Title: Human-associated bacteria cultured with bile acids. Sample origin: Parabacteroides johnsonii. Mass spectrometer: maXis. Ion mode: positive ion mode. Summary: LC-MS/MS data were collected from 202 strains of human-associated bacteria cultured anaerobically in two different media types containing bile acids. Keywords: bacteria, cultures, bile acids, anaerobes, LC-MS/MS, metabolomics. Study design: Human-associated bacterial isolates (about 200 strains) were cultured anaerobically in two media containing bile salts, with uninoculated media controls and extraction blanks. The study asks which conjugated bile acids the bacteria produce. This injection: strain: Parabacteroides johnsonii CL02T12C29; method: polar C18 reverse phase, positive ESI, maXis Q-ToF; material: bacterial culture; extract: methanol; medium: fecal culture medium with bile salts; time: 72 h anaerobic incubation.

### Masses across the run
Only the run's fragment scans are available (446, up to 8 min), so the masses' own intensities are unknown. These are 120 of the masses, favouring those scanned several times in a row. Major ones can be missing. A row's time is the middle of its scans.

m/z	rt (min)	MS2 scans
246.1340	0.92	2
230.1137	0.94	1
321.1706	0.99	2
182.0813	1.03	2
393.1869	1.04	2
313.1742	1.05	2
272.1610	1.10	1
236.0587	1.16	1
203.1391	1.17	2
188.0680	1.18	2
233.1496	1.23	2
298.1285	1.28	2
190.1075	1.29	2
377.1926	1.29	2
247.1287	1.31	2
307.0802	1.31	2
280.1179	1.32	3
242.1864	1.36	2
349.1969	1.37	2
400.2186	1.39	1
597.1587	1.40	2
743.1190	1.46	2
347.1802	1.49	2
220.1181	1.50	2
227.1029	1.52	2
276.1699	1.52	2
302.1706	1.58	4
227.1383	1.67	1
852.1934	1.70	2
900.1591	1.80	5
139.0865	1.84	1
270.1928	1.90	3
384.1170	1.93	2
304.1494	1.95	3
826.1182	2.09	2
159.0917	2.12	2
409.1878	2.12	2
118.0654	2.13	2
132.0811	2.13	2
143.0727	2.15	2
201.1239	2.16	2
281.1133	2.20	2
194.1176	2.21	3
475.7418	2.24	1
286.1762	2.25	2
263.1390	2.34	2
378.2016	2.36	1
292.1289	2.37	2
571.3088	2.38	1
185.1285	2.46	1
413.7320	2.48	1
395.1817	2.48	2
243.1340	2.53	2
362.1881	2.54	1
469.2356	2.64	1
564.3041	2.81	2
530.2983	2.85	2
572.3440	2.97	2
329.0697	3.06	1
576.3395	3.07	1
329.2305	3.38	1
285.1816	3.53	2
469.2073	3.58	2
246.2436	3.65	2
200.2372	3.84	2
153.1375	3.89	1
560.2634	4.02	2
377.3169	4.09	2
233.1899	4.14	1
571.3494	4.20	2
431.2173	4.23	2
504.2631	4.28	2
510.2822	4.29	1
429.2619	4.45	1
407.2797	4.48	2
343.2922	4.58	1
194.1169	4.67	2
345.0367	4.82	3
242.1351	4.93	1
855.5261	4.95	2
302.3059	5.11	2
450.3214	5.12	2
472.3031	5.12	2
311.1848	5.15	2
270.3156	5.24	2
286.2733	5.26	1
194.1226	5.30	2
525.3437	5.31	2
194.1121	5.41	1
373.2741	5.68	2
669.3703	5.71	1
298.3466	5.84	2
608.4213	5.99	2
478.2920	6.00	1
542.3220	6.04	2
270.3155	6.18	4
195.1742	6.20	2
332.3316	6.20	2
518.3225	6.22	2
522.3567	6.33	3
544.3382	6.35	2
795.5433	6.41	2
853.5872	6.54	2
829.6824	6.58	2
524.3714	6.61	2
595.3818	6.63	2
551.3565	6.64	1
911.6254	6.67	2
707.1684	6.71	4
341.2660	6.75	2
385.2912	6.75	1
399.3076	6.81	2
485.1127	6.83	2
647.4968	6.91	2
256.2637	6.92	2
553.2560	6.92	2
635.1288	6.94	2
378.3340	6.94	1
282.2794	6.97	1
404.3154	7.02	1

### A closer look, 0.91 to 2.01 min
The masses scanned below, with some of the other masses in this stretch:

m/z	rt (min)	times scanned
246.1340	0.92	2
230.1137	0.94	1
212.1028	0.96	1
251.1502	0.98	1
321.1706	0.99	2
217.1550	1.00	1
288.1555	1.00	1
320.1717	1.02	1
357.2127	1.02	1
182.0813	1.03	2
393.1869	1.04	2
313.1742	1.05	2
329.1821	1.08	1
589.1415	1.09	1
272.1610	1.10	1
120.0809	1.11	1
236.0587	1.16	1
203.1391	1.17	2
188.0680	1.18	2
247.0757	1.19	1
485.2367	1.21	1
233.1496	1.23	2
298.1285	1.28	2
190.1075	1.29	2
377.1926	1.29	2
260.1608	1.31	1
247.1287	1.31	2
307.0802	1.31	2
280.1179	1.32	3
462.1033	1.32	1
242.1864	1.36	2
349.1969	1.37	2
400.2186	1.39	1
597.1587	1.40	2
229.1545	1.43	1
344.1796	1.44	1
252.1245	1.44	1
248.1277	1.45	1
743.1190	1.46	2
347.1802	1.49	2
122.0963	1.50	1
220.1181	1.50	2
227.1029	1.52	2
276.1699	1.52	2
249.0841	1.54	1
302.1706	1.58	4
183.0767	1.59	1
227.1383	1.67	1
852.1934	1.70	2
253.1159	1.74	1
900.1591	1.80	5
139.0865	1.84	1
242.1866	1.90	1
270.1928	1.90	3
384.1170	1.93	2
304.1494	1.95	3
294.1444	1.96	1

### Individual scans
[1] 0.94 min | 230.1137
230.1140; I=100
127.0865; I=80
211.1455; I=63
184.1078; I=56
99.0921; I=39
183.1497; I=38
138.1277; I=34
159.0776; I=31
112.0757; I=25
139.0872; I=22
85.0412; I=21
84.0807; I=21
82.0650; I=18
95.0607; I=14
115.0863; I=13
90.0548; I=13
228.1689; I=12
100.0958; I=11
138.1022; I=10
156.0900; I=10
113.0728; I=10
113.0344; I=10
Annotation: C9H16N3O4+; most likely C9H15N3O4 as [M+H]+. No structure assigned.
Peaks:
- 82.0650 C5H8N+
- 84.0807 C5H10N+
- 90.0548 C3H8NO2+
- 95.0607 C5H7N2+
- 99.0921 C5H11N2+
- 112.0757 C6H10NO+
- 113.0344 C4H5N2O2+
- 115.0863 C5H11N2O+
- 127.0865 C6H11N2O+
- 138.1022 C7H12N3+ (C2H4O4 lost)
- 139.0872 C7H11N2O+ (C2H5NO3 lost)
- 159.0776 C6H11N2O3+ (C3H5NO lost)
- 184.1078 C8H14N3O2+ (CH2O2 lost)
- 230.1140 precursor
Possible structures for C9H15N3O4 [M+H]+ (probability):
- C=C(NC(=O)C(C)N)C(=O)NC(C)C(=O)O (in silico) (0.10)
- other (0.90)

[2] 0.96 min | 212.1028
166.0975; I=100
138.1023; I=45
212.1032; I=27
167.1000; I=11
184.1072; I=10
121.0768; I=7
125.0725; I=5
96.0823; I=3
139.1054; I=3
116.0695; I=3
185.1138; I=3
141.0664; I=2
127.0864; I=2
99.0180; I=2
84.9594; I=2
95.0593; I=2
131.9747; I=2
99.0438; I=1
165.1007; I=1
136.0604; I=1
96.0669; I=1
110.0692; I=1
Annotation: Comes out with scan 1, and the two masses fit one molecule, C9H15N3O4, as [M+H]+ there and [M+H-H2O]+ here. The ion is then C9H14N3O3+.
Peaks:
- 121.0768 C7H9N2+ (C2H5NO3 lost)
- 138.1023 C7H12N3+ (C2H2O3 lost)
- 166.0975 C8H12N3O+ (CH2O2 lost)
- 212.1032 precursor

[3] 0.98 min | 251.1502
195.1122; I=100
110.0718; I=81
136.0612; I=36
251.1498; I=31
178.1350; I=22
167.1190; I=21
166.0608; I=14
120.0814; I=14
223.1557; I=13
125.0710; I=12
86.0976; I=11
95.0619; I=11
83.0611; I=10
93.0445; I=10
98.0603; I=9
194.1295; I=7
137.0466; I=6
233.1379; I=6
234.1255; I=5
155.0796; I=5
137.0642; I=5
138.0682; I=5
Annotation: C12H19N4O2+; most likely C12H18N4O2 as [M+H]+. No structure assigned. This scan alone may not settle the call.
Peaks:
- 83.0611 C4H7N2+
- 86.0976 C5H12N+
- 93.0445 C5H5N2+
- 98.0603 C5H8NO+
- 110.0718 C5H8N3+
- 120.0814 C8H10N+
- 125.0710 C6H9N2O+
- 137.0466 C5H5N4O+
- 166.0608 C7H8N3O2+ (C5H11N lost)
- 167.1190 C9H15N2O+ (C3H4N2O lost)
- 178.1350 C10H16N3+ (C2H3NO2 lost)
- 194.1295 C10H16N3O+ (C2H3NO lost)
- 195.1122 C10H15N2O2+ (C2H4N2 lost)
- 223.1557 C11H19N4O+ (CO lost)
- 251.1498 precursor
Possible structures for C12H18N4O2 [M+H]+ (probability):
- Cyclo(histidyl-leucyl), CC(C)CC1NC(=O)C(Cc2cnc[nH]2)NC1=O (0.30)
- other (0.70)

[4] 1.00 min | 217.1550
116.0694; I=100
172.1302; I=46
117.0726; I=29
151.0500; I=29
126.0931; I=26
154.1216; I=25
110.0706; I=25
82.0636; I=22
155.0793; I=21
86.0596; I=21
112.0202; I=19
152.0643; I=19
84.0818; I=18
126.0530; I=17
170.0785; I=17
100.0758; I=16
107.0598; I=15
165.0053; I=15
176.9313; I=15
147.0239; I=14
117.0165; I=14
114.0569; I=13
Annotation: Tentative composition C10H21N2O3+. This scan alone may not settle the call. Much of the strong signal is not assigned to this ion.

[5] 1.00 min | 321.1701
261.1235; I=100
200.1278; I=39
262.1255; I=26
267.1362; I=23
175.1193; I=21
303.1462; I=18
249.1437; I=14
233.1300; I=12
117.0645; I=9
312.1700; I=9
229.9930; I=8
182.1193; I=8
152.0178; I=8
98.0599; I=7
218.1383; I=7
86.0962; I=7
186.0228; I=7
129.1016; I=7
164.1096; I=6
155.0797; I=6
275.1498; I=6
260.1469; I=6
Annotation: By mass alone: 98.0599 C5H8NO+, 86.0962 C5H12N+. No formula scored well. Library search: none.

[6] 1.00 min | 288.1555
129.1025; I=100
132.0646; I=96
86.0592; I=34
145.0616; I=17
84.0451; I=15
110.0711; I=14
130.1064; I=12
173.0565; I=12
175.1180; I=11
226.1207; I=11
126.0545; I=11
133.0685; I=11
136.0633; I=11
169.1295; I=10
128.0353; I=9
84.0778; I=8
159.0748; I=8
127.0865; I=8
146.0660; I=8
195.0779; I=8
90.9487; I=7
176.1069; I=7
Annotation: Tentative composition C12H22N3O5+. Class: Carboxylic acids and derivatives.
Peaks:
- 84.0451 C4H6NO+
- 110.0711 C5H8N3+
- 126.0545 C6H8NO2+
- 127.0865 C6H11N2O+
- 128.0353 C5H6NO3+
- 129.1025 C6H13N2O+
- 136.0633 C7H8N2O+•
- 145.0616 C5H9N2O3+
- 173.0565 C6H9N2O4+
- 176.1069 C11H14NO+
Possible structures for C12H21N3O5 [M+H]+ (probability):
- CC(C)C(NC(=O)CN)C(=O)N1CC(O)CC1C(=O)O (0.07)
- CC(C)C(NC(=O)CN)C(=O)N1CCC(O)C1C(=O)O (in silico) (0.04)
- other (0.89)

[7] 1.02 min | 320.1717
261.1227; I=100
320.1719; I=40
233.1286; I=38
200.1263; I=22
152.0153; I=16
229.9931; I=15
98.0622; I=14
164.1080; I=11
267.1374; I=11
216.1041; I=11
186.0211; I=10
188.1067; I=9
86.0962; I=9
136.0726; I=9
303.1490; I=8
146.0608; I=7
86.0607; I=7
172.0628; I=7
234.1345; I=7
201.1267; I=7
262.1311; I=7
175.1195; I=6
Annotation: Tentatively N=C(N)NCCCC1NC(=O)C(Cc2ccc(O)cc2)NC1=O or a related isomer (C15H21N5O3, [M+H]+).
Peaks:
- 86.0607 C4H8NO+
- 86.0962 C5H12N+
- 136.0726 C3H10N3O3+
- 146.0608 C9H8NO+
- 164.1080 C10H14NO+
- 172.0628 C8H6N5+
- 175.1195 C6H15N4O2+
- 188.1067 C12H14NO+
- 233.1286 C13H17N2O2+ (C2H5N3O lost)
- 261.1227 C12H15N5O2+•
- 262.1311 C12H16N5O2+ (C3H6O lost)
- 320.1719 precursor

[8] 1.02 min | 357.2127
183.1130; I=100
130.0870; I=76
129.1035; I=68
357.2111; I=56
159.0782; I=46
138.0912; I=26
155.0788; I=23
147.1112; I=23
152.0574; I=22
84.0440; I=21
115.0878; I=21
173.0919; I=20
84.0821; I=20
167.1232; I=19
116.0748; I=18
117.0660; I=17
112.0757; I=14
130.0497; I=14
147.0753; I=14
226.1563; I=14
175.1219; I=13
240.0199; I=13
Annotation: By mass alone: 173.0919 C7H13N2O3+, 138.0912 C8H12NO+, 130.0870 C6H12NO2+, 130.0497 C5H8NO3+, 117.0660 C4H9N2O2+, 112.0757 C6H10NO+, 84.0440 C4H6NO+. Possible markers: 84.0440 (glutamate or glutamine fragment). No formula scored well. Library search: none.

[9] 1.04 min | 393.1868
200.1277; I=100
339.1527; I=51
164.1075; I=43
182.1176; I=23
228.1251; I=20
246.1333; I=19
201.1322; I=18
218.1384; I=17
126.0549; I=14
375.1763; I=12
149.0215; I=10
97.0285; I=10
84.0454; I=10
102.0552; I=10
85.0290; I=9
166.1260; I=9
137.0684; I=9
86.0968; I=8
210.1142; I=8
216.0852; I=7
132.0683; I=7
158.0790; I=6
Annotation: Tentative composition C16H29N2O9+.
Peaks:
- 84.0454 C4H6NO+
- 85.0290 C4H5O2+
- 86.0968 C5H12N+
- 97.0285 C5H5O2+
- 102.0552 C4H8NO2+
- 126.0549 C6H8NO2+
- 164.1075 C10H14NO+
- 182.1176 C10H16NO2+
- 200.1277 C10H18NO3+
- 218.1384 C10H20NO4+
- 246.1333 C11H20NO5+
- 375.1763 C16H27N2O8+ (H2O lost)

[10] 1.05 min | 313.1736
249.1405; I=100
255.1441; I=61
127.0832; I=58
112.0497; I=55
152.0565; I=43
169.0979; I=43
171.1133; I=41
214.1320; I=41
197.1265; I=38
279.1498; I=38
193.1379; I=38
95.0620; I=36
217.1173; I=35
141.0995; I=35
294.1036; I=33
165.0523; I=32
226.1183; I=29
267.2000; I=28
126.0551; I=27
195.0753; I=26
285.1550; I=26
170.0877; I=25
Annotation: By mass alone: 171.1133 C8H15N2O2+. No formula scored well. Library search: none.

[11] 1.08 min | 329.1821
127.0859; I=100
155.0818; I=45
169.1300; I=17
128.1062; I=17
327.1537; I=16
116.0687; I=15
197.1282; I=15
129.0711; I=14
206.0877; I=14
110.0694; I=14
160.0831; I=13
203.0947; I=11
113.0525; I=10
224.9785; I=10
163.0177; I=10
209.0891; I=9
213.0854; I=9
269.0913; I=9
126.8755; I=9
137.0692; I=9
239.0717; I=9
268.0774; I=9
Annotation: Tentative composition C14H25N4O5+. This scan alone may not settle the call.
Peaks:
- 127.0859 C6H11N2O+
- 129.0711 C10H9+
- 155.0818 C7H11N2O2+
- 197.1282 C10H17N2O2+
- 203.0947 C12H13NO2+•
- 209.0891 C5H13N4O5+

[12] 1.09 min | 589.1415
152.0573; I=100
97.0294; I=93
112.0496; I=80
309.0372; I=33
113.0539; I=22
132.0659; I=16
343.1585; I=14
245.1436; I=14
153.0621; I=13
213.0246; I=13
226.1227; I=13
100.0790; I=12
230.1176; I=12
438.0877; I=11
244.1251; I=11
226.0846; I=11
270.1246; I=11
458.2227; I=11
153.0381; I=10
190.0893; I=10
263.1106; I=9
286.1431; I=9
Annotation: Tentatively Nc1ccn(C2OC(COP(=O)(O)OC3C(O)C(CO)OC3n3cnc4c(=O)[nH]c(N)nc43)C(O)C2O)c(=O)n1 or a related isomer (C19H25N8O12P, [M+H]+).
Peaks:
- 97.0294 C5H5O2+
- 132.0659 C5H10NO3+
- 152.0573 C5H6N5O+
- 213.0246 C5H9O9+
- 263.1106 C7H15N6O5+
- 270.1246 C15H16N3O2+

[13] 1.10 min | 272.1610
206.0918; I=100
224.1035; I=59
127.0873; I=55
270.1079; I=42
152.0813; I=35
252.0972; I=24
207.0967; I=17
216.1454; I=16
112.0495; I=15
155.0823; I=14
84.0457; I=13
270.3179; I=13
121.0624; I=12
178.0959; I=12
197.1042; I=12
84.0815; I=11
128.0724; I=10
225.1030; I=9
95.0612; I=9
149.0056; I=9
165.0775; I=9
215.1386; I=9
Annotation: Composition C12H22N3O4+; not identified further. This scan alone may not settle the call.
Peaks:
- 84.0815 C5H10N+
- 95.0612 C5H7N2+
- 127.0873 C6H11N2O+
- 152.0813 C7H10N3O+
- 155.0823 C7H11N2O2+
- 197.1042 C10H15NO3+•
- 206.0918 C10H12N3O2+
- 215.1386 C10H19N2O3+ (C2H3NO lost)
- 224.1035 C10H14N3O3+
Possible structures for C12H21N3O4 [M+H]+ (probability):
- Gly-Pro-Val, CC(C)C(NC(=O)C1CCCN1C(=O)CN)C(=O)O (0.20)
- other (0.80)

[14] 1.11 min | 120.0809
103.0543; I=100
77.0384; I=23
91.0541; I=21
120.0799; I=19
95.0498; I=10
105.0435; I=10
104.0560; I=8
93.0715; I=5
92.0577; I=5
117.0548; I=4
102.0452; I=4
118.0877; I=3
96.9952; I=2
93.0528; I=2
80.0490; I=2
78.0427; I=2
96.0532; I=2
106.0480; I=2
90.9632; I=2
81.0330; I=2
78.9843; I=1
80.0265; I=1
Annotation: Composition C8H10N+; not identified further. This scan alone may not settle the call.
Peaks:
- 77.0384 C6H5+ (C2H5N lost)
- 91.0541 C7H7+ (CH3N lost)
- 103.0543 C8H7+ (NH3 lost)
- 120.0799 precursor

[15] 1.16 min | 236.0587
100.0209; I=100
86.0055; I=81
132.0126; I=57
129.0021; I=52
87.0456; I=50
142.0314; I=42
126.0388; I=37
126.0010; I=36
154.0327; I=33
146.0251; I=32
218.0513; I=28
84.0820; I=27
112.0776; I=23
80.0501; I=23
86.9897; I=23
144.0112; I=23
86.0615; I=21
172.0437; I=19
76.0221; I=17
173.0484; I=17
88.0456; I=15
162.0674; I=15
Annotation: Tentative composition C8H14NO5S+.

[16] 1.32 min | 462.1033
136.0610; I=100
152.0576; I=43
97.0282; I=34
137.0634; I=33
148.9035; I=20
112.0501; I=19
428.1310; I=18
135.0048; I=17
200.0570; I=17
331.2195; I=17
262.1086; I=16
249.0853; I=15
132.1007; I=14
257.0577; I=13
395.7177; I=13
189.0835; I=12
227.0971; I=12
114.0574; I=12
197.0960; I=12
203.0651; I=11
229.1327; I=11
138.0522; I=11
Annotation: By mass alone: 112.0501 C4H6N3O+. No formula scored well. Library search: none.

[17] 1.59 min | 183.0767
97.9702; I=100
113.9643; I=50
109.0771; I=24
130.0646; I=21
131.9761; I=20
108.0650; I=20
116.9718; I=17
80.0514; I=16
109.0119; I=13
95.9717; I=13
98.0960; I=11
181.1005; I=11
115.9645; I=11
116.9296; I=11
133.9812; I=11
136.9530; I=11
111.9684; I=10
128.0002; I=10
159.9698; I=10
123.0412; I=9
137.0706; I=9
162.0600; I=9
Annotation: Composition C8H11N2O3+; not identified further. This scan alone may not settle the call. Much of the strong signal is not assigned to this ion.

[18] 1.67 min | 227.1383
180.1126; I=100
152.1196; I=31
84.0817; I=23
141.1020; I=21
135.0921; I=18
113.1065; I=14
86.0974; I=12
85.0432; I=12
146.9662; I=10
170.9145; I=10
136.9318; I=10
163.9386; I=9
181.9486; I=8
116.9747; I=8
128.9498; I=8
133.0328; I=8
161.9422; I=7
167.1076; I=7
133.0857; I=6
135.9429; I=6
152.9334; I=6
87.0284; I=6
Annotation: By mass alone: 167.1076 C10H15O2+, 135.0921 C8H11N2+. No formula scored well. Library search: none.

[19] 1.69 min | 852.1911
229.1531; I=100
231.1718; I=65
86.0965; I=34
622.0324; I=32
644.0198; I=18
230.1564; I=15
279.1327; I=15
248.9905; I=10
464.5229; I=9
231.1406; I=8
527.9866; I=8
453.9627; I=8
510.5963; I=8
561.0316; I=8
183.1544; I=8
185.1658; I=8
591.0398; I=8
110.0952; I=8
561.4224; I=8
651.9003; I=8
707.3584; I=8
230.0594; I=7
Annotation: By mass alone: 86.0965 C5H12N+. Possible markers: 86.0965 (leucine or isoleucine immonium). No formula scored well. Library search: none.

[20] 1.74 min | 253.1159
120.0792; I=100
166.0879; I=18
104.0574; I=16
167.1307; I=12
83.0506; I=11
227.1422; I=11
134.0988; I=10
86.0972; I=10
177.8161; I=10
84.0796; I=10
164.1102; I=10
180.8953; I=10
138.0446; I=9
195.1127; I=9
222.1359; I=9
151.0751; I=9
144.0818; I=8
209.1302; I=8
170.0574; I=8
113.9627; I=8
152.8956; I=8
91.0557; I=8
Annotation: Tentative composition C10H18N2NaO4+.
Peaks:
- 86.0972 C5H12N+
- 120.0792 C6H11NNa+
- 151.0751 C9H11O2+
- 195.1127 C10H15N2O2+

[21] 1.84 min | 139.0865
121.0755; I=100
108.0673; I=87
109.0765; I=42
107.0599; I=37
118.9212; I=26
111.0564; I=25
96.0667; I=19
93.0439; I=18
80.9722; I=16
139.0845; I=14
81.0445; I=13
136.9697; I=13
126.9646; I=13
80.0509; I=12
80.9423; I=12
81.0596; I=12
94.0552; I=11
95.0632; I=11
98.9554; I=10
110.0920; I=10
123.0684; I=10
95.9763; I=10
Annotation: C7H11N2O+; most likely C7H10N2O as [M+H]+. No structure assigned.

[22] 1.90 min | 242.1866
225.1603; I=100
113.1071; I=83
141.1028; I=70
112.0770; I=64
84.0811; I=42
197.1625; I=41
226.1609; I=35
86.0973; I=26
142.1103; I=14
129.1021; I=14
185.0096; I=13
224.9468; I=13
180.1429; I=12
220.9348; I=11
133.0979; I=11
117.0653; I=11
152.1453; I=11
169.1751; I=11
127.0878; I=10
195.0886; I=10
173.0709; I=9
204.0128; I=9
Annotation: Tentative composition C12H24N3O2+.
Peaks:
- 84.0811 C5H10N+
- 86.0973 C5H12N+
- 113.1071 C6H13N2+
- 117.0653 C4H9N2O2+
- 127.0878 C6H11N2O+
- 129.1021 C6H13N2O+
- 133.0979 C5H13N2O2+
- 141.1028 C7H13N2O+
- 225.1603 C12H21N2O2+ (NH3 lost)
Possible structures (probability):
- 3-(4-aminobutyl)-6-(2-methylpropyl)piperazine-2,5-dione, CC(C)CC1NC(=O)C(CCCCN)NC1=O as [M+H]+ (0.23)
- 3-(4-aminobutyl)-6-[(2S)-butan-2-yl]piperazine-2,5-dione, CCC(C)C1NC(=O)C(CCCCN)NC1=O as [M+H]+ (in silico) (0.04)
- H-Lys-Leu-OH, CC(C)CC(NC(=O)C(N)CCCCN)C(=O)O as [M+H-H2O]+ (0.03)
- other (0.70)

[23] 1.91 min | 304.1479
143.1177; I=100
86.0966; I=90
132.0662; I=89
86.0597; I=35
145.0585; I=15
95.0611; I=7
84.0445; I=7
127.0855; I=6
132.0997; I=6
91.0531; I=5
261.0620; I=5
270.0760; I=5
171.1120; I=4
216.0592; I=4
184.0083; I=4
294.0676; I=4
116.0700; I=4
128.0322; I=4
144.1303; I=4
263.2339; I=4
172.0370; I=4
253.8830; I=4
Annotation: By mass alone: 132.0662 C5H10NO3+, 95.0611 C5H7N2+, 86.0966 C5H12N+, 86.0597 C4H8NO+, 84.0445 C4H6NO+. Possible markers: 86.0966 (leucine or isoleucine immonium). No formula scored well. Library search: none.

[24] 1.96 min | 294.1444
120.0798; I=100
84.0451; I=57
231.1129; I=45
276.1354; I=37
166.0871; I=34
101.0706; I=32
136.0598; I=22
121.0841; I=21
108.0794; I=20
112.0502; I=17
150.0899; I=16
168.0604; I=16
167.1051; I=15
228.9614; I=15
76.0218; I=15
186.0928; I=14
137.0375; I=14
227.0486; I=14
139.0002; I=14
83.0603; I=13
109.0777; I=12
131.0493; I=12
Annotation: C14H20N3O4+; most likely C14H19N3O4 as [M+H]+. No structure assigned.

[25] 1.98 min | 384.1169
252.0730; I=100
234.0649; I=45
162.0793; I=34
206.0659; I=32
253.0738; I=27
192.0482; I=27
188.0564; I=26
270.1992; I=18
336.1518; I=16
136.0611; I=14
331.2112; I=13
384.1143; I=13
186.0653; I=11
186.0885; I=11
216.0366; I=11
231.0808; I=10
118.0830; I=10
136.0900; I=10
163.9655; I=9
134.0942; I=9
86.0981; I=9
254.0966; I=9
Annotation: Tentatively S-N6-succinyladenosine, O=C(O)CC(Nc1ncnc2c1ncn2C1OC(CO)C(O)C1O)C(=O)O or a related isomer (C14H17N5O8, [M+H]+). This scan alone may not settle the call.
Peaks:
- 162.0793 C9H10N2O+•
- 186.0885 C7H12N3O3+
- 206.0659 C7H12NO6+
- 216.0366 C5H6N5O5+
- 234.0649 C11H10N2O4+•
- 252.0730 C9H10N5O4+
- 384.1143 precursor
Possible structures for C14H17N5O8 [M+H]+ (probability):
- S-N6-succinyladenosine, O=C(O)CC(Nc1ncnc2c1ncn2C1OC(CO)C(O)C1O)C(=O)O (0.42)
- other (0.58)

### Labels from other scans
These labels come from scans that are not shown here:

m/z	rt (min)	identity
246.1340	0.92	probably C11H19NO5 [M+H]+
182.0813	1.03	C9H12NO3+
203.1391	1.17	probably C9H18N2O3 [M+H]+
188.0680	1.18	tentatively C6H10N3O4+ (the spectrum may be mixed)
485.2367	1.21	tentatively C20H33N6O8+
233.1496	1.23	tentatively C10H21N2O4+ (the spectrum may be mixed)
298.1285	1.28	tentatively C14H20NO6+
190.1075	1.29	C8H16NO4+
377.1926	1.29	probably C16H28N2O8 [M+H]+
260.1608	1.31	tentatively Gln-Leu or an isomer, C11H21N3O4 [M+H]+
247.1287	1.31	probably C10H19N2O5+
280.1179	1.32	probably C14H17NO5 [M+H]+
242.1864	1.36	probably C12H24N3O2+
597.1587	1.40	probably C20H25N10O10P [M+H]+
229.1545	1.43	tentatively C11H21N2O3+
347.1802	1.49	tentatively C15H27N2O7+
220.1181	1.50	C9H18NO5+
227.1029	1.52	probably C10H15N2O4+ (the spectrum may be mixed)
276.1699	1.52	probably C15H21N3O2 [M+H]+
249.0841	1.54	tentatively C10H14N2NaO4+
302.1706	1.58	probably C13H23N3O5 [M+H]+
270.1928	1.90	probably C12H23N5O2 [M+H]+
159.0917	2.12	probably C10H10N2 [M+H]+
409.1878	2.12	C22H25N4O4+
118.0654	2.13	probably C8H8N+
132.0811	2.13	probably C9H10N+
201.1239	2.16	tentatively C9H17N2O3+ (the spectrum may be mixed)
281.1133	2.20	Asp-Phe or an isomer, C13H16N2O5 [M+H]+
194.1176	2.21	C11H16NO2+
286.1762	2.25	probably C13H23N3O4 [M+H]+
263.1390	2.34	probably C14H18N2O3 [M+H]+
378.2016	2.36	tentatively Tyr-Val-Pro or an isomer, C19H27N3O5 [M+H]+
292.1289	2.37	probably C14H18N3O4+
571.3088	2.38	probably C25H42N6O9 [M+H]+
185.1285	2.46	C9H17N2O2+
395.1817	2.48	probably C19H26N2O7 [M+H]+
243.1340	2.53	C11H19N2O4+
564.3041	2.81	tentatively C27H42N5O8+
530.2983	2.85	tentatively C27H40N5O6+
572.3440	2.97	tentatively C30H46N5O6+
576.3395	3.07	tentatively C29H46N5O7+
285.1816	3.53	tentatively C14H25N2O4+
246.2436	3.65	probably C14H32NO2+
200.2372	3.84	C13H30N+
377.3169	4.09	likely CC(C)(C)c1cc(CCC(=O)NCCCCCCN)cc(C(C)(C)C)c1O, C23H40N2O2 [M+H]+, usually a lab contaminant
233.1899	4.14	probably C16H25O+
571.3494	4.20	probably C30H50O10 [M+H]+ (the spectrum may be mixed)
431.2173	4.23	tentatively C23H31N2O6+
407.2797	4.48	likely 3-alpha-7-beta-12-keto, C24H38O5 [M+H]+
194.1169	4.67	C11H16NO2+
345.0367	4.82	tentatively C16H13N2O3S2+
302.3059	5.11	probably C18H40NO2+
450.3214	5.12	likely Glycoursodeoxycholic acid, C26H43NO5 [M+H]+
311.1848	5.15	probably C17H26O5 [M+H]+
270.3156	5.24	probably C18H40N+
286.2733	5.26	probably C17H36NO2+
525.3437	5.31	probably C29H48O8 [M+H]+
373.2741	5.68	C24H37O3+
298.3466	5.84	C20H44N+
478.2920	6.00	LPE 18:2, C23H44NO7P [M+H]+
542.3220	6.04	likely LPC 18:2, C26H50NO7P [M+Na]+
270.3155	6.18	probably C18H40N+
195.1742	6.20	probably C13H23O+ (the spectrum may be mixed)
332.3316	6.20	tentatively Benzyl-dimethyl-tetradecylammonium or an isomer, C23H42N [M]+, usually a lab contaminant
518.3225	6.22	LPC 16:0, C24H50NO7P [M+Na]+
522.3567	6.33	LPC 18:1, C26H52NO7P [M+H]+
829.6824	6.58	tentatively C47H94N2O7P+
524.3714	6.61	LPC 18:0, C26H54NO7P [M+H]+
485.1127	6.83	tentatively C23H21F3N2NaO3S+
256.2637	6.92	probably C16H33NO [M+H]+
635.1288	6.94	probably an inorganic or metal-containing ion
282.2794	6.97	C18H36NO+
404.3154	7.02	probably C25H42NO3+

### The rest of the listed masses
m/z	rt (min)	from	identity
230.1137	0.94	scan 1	probably C9H15N3O4 [M+H]+
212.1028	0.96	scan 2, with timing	probably [M+H-H2O]+ of the molecule that gives 230.1137 (C9H15N3O4)
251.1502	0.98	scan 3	probably C12H18N4O2 [M+H]+
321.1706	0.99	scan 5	unassigned
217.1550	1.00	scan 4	tentatively C10H21N2O3+ (the spectrum may be mixed)
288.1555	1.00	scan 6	tentatively C12H22N3O5+
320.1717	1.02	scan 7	tentatively N=C(N)NCCCC1NC(=O)C(Cc2ccc(O)cc2)NC1=O or an isomer, C15H21N5O3 [M+H]+
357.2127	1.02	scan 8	unassigned
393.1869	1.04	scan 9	tentatively C16H29N2O9+
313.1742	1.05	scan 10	unassigned
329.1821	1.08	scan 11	tentatively C14H25N4O5+
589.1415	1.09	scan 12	tentatively Nc1ccn(C2OC(COP(=O)(O)OC3C(O)C(CO)OC3n3cnc4c(=O)[nH]c(N)nc43)C(O)C2O)c(=O)n1 or an isomer, C19H25N8O12P [M+H]+
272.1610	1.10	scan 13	probably C12H22N3O4+
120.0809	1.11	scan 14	probably C8H10N+
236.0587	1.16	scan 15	tentatively C8H14NO5S+
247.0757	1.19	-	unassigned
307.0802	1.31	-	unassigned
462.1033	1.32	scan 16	unassigned
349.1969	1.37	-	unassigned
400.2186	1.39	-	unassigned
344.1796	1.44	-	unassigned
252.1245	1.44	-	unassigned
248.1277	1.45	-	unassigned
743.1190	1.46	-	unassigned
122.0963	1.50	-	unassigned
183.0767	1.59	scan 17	probably C8H11N2O3+ (the spectrum may be mixed)
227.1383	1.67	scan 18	unassigned
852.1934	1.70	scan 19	unassigned
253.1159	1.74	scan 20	tentatively C10H18N2NaO4+
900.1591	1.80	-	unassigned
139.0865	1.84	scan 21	probably C7H10N2O [M+H]+
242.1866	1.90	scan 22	tentatively C12H24N3O2+
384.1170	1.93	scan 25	tentatively S-N6-succinyladenosine or an isomer, C14H17N5O8 [M+H]+
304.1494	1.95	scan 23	unassigned
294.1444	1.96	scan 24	probably C14H19N3O4 [M+H]+
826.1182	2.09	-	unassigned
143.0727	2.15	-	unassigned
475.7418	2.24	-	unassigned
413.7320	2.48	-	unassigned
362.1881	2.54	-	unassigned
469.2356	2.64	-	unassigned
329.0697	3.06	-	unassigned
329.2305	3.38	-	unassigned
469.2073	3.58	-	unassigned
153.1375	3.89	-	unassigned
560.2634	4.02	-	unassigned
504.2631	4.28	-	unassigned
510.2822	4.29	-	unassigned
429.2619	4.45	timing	probably [M+Na]+ of the molecule that gives 407.2797 (likely 3-alpha-7-beta-12-keto)
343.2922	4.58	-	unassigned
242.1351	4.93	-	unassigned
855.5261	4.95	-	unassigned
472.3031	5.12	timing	probably [M+Na]+ of the molecule that gives 450.3214 (likely Glycoursodeoxycholic acid)
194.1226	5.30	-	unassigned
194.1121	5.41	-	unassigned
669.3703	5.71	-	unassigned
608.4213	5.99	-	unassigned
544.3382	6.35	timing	probably [M+Na]+ of the molecule that gives 522.3567 (LPC 18:1)
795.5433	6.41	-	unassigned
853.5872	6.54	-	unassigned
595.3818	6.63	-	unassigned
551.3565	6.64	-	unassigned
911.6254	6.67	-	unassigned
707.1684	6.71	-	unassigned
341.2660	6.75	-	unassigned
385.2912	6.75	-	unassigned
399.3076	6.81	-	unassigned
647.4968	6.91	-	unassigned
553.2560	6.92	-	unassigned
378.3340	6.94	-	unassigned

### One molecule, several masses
- At 0.94 min, 2 masses probably come from one molecule, C9H15N3O4: 230.1137 [M+H]+ and 212.1028 [M+H-H2O]+.
- At 4.48 min, 2 masses probably come from one molecule, likely 3-alpha-7-beta-12-keto (C24H38O5): 407.2797 [M+H]+ and 429.2619 [M+Na]+.
- At 5.12 min, 2 masses probably come from one molecule, likely Glycoursodeoxycholic acid (C26H43NO5): 450.3214 [M+H]+ and 472.3031 [M+Na]+.
- At 6.33 min, 2 masses probably come from one molecule, LPC 18:1 (C26H52NO7P): 522.3567 [M+H]+ and 544.3382 [M+Na]+.